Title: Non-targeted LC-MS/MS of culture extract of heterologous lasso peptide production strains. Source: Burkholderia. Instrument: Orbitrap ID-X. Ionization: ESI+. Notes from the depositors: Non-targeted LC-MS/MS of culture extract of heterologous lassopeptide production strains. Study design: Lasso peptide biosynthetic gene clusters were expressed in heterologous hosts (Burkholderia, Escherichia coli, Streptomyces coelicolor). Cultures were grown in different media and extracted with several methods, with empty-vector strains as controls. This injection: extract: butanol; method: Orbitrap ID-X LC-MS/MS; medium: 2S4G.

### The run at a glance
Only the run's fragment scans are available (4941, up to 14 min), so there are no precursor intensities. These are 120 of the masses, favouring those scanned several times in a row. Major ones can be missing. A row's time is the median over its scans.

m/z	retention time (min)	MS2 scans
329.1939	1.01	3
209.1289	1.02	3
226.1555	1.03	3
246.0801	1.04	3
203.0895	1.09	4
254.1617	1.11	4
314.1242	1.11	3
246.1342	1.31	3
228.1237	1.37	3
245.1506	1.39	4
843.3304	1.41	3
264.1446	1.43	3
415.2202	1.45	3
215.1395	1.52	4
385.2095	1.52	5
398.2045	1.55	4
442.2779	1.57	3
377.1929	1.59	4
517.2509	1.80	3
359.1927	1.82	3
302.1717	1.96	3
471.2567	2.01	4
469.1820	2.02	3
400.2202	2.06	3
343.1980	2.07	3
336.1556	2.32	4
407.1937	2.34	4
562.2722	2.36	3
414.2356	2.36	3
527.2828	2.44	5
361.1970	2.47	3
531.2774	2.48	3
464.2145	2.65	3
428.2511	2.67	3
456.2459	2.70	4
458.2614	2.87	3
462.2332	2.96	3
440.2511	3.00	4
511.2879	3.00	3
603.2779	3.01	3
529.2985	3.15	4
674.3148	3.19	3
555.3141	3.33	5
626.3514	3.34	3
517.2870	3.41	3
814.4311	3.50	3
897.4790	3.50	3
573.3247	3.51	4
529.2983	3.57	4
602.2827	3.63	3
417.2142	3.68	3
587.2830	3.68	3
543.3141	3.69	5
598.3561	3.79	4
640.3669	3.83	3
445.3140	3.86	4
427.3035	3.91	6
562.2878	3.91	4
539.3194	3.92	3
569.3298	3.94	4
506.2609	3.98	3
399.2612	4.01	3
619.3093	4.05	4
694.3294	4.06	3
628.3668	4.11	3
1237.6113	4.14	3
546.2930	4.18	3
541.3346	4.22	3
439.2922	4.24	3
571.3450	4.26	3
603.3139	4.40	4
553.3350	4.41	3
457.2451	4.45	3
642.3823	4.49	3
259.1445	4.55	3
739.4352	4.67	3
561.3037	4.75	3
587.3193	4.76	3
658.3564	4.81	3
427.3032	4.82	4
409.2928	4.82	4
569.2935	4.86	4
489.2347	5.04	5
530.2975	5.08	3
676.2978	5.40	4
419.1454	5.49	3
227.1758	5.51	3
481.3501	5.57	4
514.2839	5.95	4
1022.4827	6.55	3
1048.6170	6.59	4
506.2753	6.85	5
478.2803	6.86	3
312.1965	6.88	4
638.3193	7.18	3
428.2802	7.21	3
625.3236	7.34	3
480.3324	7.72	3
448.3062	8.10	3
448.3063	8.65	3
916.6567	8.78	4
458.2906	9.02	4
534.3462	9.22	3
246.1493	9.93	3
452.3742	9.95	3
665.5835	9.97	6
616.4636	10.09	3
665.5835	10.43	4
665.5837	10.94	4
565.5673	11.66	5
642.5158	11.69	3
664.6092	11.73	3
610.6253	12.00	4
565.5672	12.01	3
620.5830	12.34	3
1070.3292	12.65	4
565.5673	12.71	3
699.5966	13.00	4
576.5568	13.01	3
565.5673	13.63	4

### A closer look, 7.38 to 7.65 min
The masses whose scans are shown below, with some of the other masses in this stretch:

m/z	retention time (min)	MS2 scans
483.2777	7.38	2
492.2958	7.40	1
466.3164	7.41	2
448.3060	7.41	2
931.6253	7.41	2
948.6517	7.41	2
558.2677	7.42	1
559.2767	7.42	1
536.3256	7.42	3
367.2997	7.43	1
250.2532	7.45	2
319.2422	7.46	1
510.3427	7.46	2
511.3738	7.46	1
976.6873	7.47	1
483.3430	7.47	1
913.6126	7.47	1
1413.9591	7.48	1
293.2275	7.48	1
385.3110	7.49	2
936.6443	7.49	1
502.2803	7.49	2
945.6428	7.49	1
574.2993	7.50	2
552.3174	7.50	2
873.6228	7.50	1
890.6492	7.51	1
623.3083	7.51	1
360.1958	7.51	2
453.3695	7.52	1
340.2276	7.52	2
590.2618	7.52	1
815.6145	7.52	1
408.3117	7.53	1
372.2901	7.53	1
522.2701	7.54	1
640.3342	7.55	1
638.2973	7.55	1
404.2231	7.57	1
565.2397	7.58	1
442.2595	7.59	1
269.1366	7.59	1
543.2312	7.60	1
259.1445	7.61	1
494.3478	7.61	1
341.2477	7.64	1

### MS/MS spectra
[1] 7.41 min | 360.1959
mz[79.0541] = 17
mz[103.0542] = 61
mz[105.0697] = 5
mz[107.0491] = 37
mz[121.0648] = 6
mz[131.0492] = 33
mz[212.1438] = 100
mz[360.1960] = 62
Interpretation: Tentative composition C24H26NO2+.
Fragment ions:
79.0541 C6H7+
103.0542 C8H7+
105.0697 C8H9+
107.0491 C7H7O+
121.0648 C8H9O+
131.0492 C9H7O+
212.1438 C15H18N+ (C9H8O2 lost)
360.1960 C24H26NO2+ (precursor)

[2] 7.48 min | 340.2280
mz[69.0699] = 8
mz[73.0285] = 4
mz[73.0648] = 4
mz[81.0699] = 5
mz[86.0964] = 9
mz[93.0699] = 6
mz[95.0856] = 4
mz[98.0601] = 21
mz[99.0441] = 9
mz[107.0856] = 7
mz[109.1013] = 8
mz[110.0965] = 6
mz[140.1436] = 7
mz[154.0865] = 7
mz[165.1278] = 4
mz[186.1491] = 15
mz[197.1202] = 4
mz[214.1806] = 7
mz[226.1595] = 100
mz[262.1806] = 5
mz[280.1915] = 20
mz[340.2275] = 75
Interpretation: Ion formula C22H30NO2+; adduct and structure open.
Fragment ions:
69.0699 C5H9+
73.0285 C3H5O2+
73.0648 C4H9O+
81.0699 C6H9+
86.0964 C5H12N+
93.0699 C7H9+
95.0856 C7H11+
98.0601 C5H8NO+
99.0441 C5H7O2+
107.0856 C8H11+
109.1013 C8H13+
110.0965 C7H12N+
140.1436 C9H18N+
154.0865 C8H12NO2+ (C14H18 lost)
165.1278 C11H17O+ (C11H13NO lost)
186.1491 C10H20NO2+ (C12H10 lost)
214.1806 C12H24NO2+ (C10H6 lost)
226.1595 C16H20N+ (C6H10O2 lost)
262.1806 C16H24NO2+ (C6H6 lost)
340.2275 C22H30NO2+ (precursor)

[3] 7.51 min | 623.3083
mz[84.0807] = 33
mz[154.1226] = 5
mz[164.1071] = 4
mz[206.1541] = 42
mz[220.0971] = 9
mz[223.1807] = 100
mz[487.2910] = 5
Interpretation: Ion C33H43N4O8+, likely [M+H]+ of C33H42N4O8; structure open. Likely class: Benzene and substituted derivatives.
Fragment ions:
84.0807 C5H10N+
154.1226 C9H16NO+
164.1071 C10H14NO+
206.1541 C13H20NO+
220.0971 C12H14NO3+
223.1807 C13H23N2O+
487.2910 C26H39N4O5+ (C7H4O3 lost)

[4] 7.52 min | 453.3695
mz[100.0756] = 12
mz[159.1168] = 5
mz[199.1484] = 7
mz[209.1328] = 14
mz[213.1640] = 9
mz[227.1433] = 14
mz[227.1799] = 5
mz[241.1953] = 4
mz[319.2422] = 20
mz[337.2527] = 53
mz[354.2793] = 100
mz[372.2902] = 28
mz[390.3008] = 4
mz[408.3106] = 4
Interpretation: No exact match. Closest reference: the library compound, CCC(C)CNC(=O)CCC(C)C1CCC2C3C(O)CC4CC(O)CCC4(C)C3CC(O)C12C ([M+NH4]+ 495.4156), shifted by -42.0470 (-C3H6). 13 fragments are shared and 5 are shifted. So [M+NH4]+ of C26H45NO4. Treat the relationship as a lead only.
Fragment ions:
100.0756 C5H10NO+
159.1168 C12H15+
199.1484 C15H19+
213.1640 C16H21+
227.1433 C16H19O+
227.1799 C17H23+
241.1953 C18H25+
354.2793 C24H36NO+
372.2902 C24H38NO2+
390.3008 C24H40NO3+
408.3106 C24H42NO4+ (C2H7N lost)

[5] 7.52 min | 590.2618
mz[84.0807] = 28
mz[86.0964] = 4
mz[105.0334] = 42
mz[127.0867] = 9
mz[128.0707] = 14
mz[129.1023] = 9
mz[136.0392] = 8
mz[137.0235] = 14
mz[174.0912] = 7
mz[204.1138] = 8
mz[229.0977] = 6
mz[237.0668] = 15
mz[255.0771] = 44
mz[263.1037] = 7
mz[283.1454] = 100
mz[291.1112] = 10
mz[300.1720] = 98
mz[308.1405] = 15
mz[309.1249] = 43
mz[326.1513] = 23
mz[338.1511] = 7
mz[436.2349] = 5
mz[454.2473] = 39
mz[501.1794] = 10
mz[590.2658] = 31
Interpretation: Low-mass fragments fit 129.1023 C6H13N2O+, 128.0707 C6H10NO2+, 127.0867 C6H11N2O+, 84.0807 C5H10N+. No confident formula. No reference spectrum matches.

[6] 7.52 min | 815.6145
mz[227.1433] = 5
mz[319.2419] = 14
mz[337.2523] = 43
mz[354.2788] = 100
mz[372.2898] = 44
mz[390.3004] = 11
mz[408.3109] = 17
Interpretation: Tentative composition C48H83N2O8+. Likely class: Steroids and steroid derivatives.
Fragment ions:
227.1433 C16H19O+
319.2419 C24H31+
337.2523 C24H33O+
354.2788 C24H36NO+
372.2898 C24H38NO2+
390.3004 C24H40NO3+
408.3109 C24H42NO4+

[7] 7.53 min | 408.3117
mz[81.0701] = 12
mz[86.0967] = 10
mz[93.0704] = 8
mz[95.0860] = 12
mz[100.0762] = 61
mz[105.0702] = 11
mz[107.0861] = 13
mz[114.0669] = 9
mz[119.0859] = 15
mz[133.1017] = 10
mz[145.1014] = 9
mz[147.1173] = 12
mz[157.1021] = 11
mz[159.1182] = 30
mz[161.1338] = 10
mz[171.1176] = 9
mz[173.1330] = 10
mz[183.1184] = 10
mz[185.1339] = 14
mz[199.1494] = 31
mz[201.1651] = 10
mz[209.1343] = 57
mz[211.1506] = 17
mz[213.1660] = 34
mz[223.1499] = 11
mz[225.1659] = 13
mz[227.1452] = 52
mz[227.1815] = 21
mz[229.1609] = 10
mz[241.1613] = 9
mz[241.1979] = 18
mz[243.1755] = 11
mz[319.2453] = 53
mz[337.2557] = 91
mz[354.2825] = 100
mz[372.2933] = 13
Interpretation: Low-mass fragments fit 173.1330 C13H17+, 147.1173 C11H15+, 145.1014 C11H13+, 133.1017 C10H13+, 119.0859 C9H11+, 107.0861 C8H11+, 105.0702 C8H9+, 100.0762 C5H10NO+, 95.0860 C7H11+, 93.0704 C7H9+, 86.0967 C5H12N+, 81.0701 C6H9+. No confident formula. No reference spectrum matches.

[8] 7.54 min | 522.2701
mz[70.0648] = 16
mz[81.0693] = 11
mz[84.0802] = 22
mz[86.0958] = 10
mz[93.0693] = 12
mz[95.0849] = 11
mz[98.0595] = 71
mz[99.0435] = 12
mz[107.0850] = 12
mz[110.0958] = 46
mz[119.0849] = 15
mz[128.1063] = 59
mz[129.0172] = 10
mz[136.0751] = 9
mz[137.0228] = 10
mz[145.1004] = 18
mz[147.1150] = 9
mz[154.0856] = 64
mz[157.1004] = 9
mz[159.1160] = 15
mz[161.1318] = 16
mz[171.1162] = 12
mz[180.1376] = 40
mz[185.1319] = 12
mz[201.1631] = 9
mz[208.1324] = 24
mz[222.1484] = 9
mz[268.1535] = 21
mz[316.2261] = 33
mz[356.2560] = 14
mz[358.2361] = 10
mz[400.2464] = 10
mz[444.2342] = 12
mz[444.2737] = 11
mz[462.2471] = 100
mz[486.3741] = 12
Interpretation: Ion C27H40NO9+, likely [M+H]+ of C27H39NO9; structure open.
Fragment ions:
70.0648 C4H8N+
81.0693 C6H9+
84.0802 C5H10N+
86.0958 C5H12N+
93.0693 C7H9+
95.0849 C7H11+
98.0595 C5H8NO+
99.0435 C5H7O2+
107.0850 C8H11+
110.0958 C7H12N+
119.0849 C9H11+
128.1063 C7H14NO+
136.0751 C8H10NO+
137.0228 C7H5O3+
145.1004 C11H13+
154.0856 C8H12NO2+
157.1004 C12H13+
159.1160 C12H15+
161.1318 C12H17+
171.1162 C13H15+
180.1376 C11H18NO+
185.1319 C14H17+
201.1631 C15H21+
208.1324 C12H18NO2+
222.1484 C13H20NO2+
268.1535 C14H22NO4+
316.2261 C20H30NO2+
400.2464 C21H36O7+•
444.2342 C22H36O9+•
444.2737 C26H38NO5+ (CH2O4 lost)

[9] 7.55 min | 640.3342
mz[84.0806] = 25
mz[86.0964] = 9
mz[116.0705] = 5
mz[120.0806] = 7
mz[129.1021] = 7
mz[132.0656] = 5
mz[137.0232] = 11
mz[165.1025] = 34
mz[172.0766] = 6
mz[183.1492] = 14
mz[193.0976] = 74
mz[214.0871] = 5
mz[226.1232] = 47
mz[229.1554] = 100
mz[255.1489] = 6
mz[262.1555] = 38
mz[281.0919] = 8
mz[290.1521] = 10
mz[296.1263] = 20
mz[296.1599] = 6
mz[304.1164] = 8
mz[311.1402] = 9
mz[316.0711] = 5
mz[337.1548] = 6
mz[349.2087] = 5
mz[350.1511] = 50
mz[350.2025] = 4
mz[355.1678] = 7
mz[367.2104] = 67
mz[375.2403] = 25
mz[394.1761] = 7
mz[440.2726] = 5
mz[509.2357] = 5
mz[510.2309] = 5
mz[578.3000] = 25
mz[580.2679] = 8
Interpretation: Tentative composition C33H46N5O8+.
Fragment ions:
84.0806 C5H10N+
86.0964 C5H12N+
116.0705 C5H10NO2+
120.0806 C8H10N+
129.1021 C6H13N2O+
132.0656 C5H10NO3+
137.0232 C7H5O3+
165.1025 C9H13N2O+
172.0766 C11H10NO+
183.1492 C10H19N2O+
193.0976 C10H13N2O2+
214.0871 C13H12NO2+
226.1232 C15H16NO+
229.1554 C11H21N2O3+
255.1489 C16H19N2O+
262.1555 C14H20N3O2+
281.0919 C16H13N2O3+
296.1599 C14H22N3O4+
311.1402 C18H19N2O3+
316.0711 C18H10N3O3+
337.1548 C20H21N2O3+
349.2087 C14H29N4O6+
350.1511 C20H20N3O3+
350.2025 C13H28N5O6+
375.2403 C20H31N4O3+
394.1761 C22H24N3O4+
440.2726 C17H38N5O8+
580.2679 C31H38N3O8+ (C2H8N2 lost)

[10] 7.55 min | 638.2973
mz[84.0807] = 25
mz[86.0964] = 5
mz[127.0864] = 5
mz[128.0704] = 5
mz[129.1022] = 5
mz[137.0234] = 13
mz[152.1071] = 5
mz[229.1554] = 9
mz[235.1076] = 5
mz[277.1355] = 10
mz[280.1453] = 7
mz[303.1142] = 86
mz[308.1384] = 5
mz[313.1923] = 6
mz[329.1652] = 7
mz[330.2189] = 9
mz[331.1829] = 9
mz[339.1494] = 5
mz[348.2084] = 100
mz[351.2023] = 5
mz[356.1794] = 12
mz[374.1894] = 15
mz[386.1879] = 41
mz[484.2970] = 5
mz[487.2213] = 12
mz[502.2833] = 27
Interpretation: Low-mass fragments fit 129.1022 C6H13N2O+, 128.0704 C6H10NO2+, 84.0807 C5H10N+. No confident formula. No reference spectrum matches.

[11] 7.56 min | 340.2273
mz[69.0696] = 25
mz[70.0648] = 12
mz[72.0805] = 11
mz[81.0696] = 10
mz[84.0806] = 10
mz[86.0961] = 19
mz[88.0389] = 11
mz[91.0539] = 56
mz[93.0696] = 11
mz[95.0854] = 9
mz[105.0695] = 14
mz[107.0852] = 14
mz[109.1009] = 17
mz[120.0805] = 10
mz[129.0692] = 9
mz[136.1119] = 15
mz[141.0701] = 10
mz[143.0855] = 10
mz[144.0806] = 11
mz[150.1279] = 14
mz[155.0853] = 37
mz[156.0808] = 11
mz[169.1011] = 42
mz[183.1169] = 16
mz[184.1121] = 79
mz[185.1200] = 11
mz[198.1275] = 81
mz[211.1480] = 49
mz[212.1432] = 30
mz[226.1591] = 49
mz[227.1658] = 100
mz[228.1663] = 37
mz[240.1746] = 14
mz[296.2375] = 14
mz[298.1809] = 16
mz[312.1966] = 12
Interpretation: Tentative composition C22H30NO2+. A better scan would help confirm this.
Fragment ions:
69.0696 C5H9+
70.0648 C4H8N+
72.0805 C4H10N+
81.0696 C6H9+
84.0806 C5H10N+
86.0961 C5H12N+
88.0389 C3H6NO2+
91.0539 C7H7+
93.0696 C7H9+
95.0854 C7H11+
105.0695 C8H9+
107.0852 C8H11+
109.1009 C8H13+
120.0805 C8H10N+
129.0692 C10H9+
136.1119 C9H14N+
141.0701 C11H9+ (C11H21NO2 lost)
143.0855 C11H11+ (C11H19NO2 lost)
144.0806 C10H10N+ (C12H20O2 lost)
150.1279 C10H16N+ (C12H14O2 lost)
155.0853 C12H11+ (C10H19NO2 lost)
156.0808 C11H10N+ (C11H20O2 lost)
169.1011 C13H13+ (C9H17NO2 lost)
183.1169 C14H15+ (C8H15NO2 lost)
184.1121 C13H14N+ (C9H16O2 lost)
185.1200 C13H15N+•
198.1275 C14H16N+ (C8H14O2 lost)
211.1480 C16H19+ (C6H11NO2 lost)
212.1432 C15H18N+ (C7H12O2 lost)
226.1591 C16H20N+ (C6H10O2 lost)
240.1746 C17H22N+ (C5H8O2 lost)
296.2375 C21H30N+ (CO2 lost)
298.1809 C19H24NO2+ (C3H6 lost)
312.1966 C20H26NO2+ (C2H4 lost)

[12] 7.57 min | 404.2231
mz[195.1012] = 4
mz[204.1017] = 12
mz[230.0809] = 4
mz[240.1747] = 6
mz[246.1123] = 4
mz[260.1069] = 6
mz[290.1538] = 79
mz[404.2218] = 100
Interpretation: Ranked ion formulas (unconfirmed): C26H30NO3+, score 0.60. Under C26H30NO3+: fragments: 290.1538 C20H20NO+, 260.1069 C18H14NO+, 246.1123 C14H16NO3+, 240.1747 C17H22N+, 230.0809 C13H12NO3+, 204.1017 C12H14NO2+, 195.1012 C11H15O3+. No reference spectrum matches.

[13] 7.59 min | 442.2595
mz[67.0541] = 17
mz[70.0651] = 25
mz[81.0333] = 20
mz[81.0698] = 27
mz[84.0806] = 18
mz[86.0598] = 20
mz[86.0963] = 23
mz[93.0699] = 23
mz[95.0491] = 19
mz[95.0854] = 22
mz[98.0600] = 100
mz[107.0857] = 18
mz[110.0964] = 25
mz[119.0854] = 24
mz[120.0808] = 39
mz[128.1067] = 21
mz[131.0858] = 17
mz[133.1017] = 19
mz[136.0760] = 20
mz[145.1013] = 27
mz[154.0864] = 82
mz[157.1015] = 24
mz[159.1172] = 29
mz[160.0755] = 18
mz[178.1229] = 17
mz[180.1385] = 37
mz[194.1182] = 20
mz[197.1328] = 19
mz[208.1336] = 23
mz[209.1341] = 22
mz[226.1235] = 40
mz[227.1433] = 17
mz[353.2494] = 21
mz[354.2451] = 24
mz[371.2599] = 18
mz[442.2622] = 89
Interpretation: Ranked ion formulas (unconfirmed): C26H36NO5+, score 0.80. Under C26H36NO5+: assigned product ions: 227.1433 C16H19O+, 226.1235 C15H16NO+, 208.1336 C12H18NO2+, 197.1328 C15H17+, 194.1182 C11H16NO2+, 180.1385 C11H18NO+, 178.1229 C11H16NO+, 160.0755 C10H10NO+, 159.1172 C12H15+, 157.1015 C12H13+, 154.0864 C8H12NO2+, 145.1013 C11H13+, 136.0760 C8H10NO+, 133.1017 C10H13+, 131.0858 C10H11+, 128.1067 C7H14NO+, 120.0808 C8H10N+, 119.0854 C9H11+, 110.0964 C7H12N+, 107.0857 C8H11+, 98.0600 C5H8NO+, 95.0854 C7H11+, 95.0491 C6H7O+, 93.0699 C7H9+, 86.0963 C5H12N+, 86.0598 C4H8NO+, 84.0806 C5H10N+, 81.0698 C6H9+, 81.0333 C5H5O+, 70.0651 C4H8N+, 67.0541 C5H7+. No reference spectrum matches.

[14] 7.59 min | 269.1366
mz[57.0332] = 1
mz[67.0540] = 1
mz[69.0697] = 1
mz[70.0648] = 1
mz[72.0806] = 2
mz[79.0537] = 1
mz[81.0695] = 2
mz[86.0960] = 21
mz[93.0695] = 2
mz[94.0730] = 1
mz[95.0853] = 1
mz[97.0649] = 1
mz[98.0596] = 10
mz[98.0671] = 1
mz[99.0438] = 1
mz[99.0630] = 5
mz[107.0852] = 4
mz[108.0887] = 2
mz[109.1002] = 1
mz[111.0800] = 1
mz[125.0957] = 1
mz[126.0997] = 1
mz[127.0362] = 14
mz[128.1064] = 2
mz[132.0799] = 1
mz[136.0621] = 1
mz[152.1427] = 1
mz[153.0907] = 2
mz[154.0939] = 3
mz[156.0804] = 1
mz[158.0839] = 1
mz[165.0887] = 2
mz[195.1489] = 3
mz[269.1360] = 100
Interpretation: Low-mass fragments fit 156.0804 C11H10N+, 107.0852 C8H11+, 97.0649 C6H9O+, 93.0695 C7H9+, 86.0960 C5H12N+, 81.0695 C6H9+, 72.0806 C4H10N+, 69.0697 C5H9+, 57.0332 C3H5O+. No confident formula. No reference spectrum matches.

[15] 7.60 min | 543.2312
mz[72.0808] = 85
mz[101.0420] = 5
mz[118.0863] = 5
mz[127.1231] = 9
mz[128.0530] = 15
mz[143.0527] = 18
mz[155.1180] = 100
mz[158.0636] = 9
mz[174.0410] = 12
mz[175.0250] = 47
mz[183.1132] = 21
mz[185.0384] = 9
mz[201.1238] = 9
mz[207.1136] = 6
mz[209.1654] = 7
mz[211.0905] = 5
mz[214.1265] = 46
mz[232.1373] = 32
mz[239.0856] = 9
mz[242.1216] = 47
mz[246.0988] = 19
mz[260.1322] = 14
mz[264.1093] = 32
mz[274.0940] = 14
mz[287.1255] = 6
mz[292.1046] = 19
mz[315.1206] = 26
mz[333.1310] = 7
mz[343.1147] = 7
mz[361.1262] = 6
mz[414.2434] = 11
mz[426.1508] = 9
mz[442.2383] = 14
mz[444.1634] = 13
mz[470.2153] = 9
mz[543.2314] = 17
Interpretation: Ion C24H39N4O6S2+, likely [M+H]+ of C24H38N4O6S2; structure open.
Fragment ions:
72.0808 C4H10N+
101.0420 C5H9S+
118.0863 C5H12NO2+
127.1231 C7H15N2+
128.0530 C6H10NS+
143.0527 C7H11OS+
155.1180 C8H15N2O+
158.0636 C7H12NOS+
174.0410 C7H12NS2+
183.1132 C9H15N2O2+
201.1238 C9H17N2O3+
207.1136 C11H15N2O2+
209.1654 C12H21N2O+
211.0905 C10H15N2OS+
214.1265 C11H20NOS+
232.1373 C11H22NO2S+
242.1216 C12H20NO2S+
246.0988 C11H20NOS2+
260.1322 C12H22NO3S+
264.1093 C11H22NO2S2+
274.0940 C12H20NO2S2+
287.1255 C13H23N2OS2+
292.1046 C12H22NO3S2+
343.1147 C15H23N2O3S2+
414.2434 C20H36N3O4S+ (C4H3NO2S lost)
426.1508 C19H28N3O4S2+ (C5H11NO2 lost)
442.2383 C21H36N3O5S+ (C3H3NOS lost)
444.1634 C19H30N3O5S2+ (C5H9NO lost)
470.2153 C22H36N3O4S2+ (C2H3NO2 lost)
543.2314 C24H39N4O6S2+ (precursor)
Candidates for C24H38N4O6S2 [M+H]+, with the chance of each:
CC=C1NC(=O)C(CS)NC(=O)C(C(C)C)NC(=O)CC(C=CCCS)OC(=O)C(C(C)C)NC1=O, p=0.21
CC=C(NC=O)C(=O)NC(C(=O)OC1C=CCCSSCCNC(=O)C(C(C)C)NC(=O)C1)C(C)C, p=0.06
CC=C1NC(=O)C2CSSCCC=CC(CC(=O)NC(C(C)C)C(O)N2)OC(=O)C(C(C)C)NC1=O, p=0.04
CC=C1NC(=O)C2CSSCCCCC(CC(=O)NC(C(C)C)C(=O)N2)OC(=O)C(C(C)C)NC1=O (in silico), p=0.04
none of these, p=0.65

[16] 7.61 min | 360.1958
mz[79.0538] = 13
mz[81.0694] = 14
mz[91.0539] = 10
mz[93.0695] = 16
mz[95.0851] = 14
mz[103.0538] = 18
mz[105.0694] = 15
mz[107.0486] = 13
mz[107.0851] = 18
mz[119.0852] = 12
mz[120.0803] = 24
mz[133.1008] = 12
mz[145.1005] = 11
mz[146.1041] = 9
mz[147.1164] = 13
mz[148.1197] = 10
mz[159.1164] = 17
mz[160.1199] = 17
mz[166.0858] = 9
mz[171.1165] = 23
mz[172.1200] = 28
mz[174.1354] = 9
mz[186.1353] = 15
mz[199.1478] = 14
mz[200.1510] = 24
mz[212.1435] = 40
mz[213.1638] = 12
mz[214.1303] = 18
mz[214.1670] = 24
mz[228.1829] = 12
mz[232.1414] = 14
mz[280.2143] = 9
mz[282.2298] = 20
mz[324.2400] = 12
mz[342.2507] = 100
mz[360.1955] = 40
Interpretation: Low-mass fragments fit 171.1165 C13H15+, 159.1164 C12H15+, 147.1164 C11H15+, 133.1008 C10H13+, 120.0803 C8H10N+, 119.0852 C9H11+, 107.0851 C8H11+, 105.0694 C8H9+, 103.0538 C8H7+, 95.0851 C7H11+, 93.0695 C7H9+, 91.0539 C7H7+, 81.0694 C6H9+, 79.0538 C6H7+. No confident formula. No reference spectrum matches.

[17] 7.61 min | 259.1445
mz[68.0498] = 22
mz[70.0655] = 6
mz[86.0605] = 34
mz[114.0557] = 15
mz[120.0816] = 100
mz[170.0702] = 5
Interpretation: Ion formula C15H19N2O2+; adduct and structure open. A better scan would help confirm this.
Fragment ions:
68.0498 C4H6N+ (C11H13NO2 lost)
70.0655 C4H8N+ (C11H11NO2 lost)
86.0605 C4H8NO+ (C11H11NO lost)
114.0557 C5H8NO2+ (C10H11N lost)
120.0816 C8H10N+ (C7H9NO2 lost)

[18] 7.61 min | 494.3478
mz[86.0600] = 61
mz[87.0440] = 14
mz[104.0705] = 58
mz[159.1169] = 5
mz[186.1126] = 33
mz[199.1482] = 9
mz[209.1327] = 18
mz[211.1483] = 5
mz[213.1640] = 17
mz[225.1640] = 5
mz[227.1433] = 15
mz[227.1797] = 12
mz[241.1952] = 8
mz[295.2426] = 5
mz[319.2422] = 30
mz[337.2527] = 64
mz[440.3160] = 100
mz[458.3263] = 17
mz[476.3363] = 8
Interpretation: Ion formula C28H48NO6+; adduct and structure open. Likely class: Steroids and steroid derivatives.
Fragment ions:
86.0600 C4H8NO+
87.0440 C4H7O2+
104.0705 C4H10NO2+
159.1169 C12H15+
186.1126 C9H16NO3+
199.1482 C15H19+
209.1327 C16H17+
211.1483 C16H19+
213.1640 C16H21+
225.1640 C17H21+
227.1433 C16H19O+
227.1797 C17H23+
241.1952 C18H25+
440.3160 C28H42NO3+ (3 H2O lost)
458.3263 C28H44NO4+ (2 H2O lost)
476.3363 C28H46NO5+ (H2O lost)

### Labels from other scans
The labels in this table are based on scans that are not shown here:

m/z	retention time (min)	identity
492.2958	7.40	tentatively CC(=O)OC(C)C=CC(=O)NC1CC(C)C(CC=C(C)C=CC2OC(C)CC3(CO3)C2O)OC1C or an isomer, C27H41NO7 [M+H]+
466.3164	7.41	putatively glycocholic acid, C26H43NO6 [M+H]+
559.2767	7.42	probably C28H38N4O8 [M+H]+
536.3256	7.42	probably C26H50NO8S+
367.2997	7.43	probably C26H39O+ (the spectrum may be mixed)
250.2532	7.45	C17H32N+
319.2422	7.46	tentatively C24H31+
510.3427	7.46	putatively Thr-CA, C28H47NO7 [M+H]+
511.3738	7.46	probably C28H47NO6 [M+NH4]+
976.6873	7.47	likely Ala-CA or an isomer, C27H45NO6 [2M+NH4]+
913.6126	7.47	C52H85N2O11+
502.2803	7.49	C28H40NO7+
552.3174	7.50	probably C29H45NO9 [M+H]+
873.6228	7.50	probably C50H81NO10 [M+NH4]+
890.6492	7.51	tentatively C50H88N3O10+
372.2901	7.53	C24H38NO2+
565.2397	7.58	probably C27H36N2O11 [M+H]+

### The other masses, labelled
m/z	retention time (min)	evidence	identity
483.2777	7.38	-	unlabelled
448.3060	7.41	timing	probably [M+H-H2O]+ of the molecule that gives 466.3164 (putatively glycocholic acid)
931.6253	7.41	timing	probably [2M+H]+ of the molecule that gives 466.3164 (putatively glycocholic acid)
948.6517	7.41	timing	probably [2M+NH4]+ of the molecule that gives 466.3164 (putatively glycocholic acid)
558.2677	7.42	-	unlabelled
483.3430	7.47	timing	probably [M+NH4]+ of the molecule that gives 466.3164 (putatively glycocholic acid)
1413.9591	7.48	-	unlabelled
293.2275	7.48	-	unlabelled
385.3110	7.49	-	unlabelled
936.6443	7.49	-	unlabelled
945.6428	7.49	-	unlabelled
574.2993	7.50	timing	probably [M+Na]+ of the molecule that gives 552.3174 (C29H45NO9)
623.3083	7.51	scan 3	probably C33H42N4O8 [M+H]+
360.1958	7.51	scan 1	tentatively C24H26NO2+
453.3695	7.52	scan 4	probably C26H45NO4 [M+NH4]+
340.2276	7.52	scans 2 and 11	C22H30NO2+
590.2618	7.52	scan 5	unlabelled
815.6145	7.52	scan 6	tentatively C48H83N2O8+
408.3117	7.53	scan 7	unlabelled
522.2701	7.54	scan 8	probably C27H39NO9 [M+H]+
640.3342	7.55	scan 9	tentatively C33H46N5O8+
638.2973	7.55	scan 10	unlabelled
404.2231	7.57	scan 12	unlabelled
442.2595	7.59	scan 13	unlabelled
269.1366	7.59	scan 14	unlabelled
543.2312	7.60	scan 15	probably C24H38N4O6S2 [M+H]+
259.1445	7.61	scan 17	probably C15H19N2O2+
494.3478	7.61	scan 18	C28H48NO6+
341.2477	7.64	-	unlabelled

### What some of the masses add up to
- At 7.41 min, 5 masses probably come from one molecule, putatively glycocholic acid (C26H43NO6): 466.3164 [M+H]+, 483.3430 [M+NH4]+, 448.3060 [M+H-H2O]+, 931.6253 [2M+H]+ and 948.6517 [2M+NH4]+.
- At 7.50 min, 2 masses probably come from one molecule, C29H45NO9: 552.3174 [M+H]+ and 574.2993 [M+Na]+.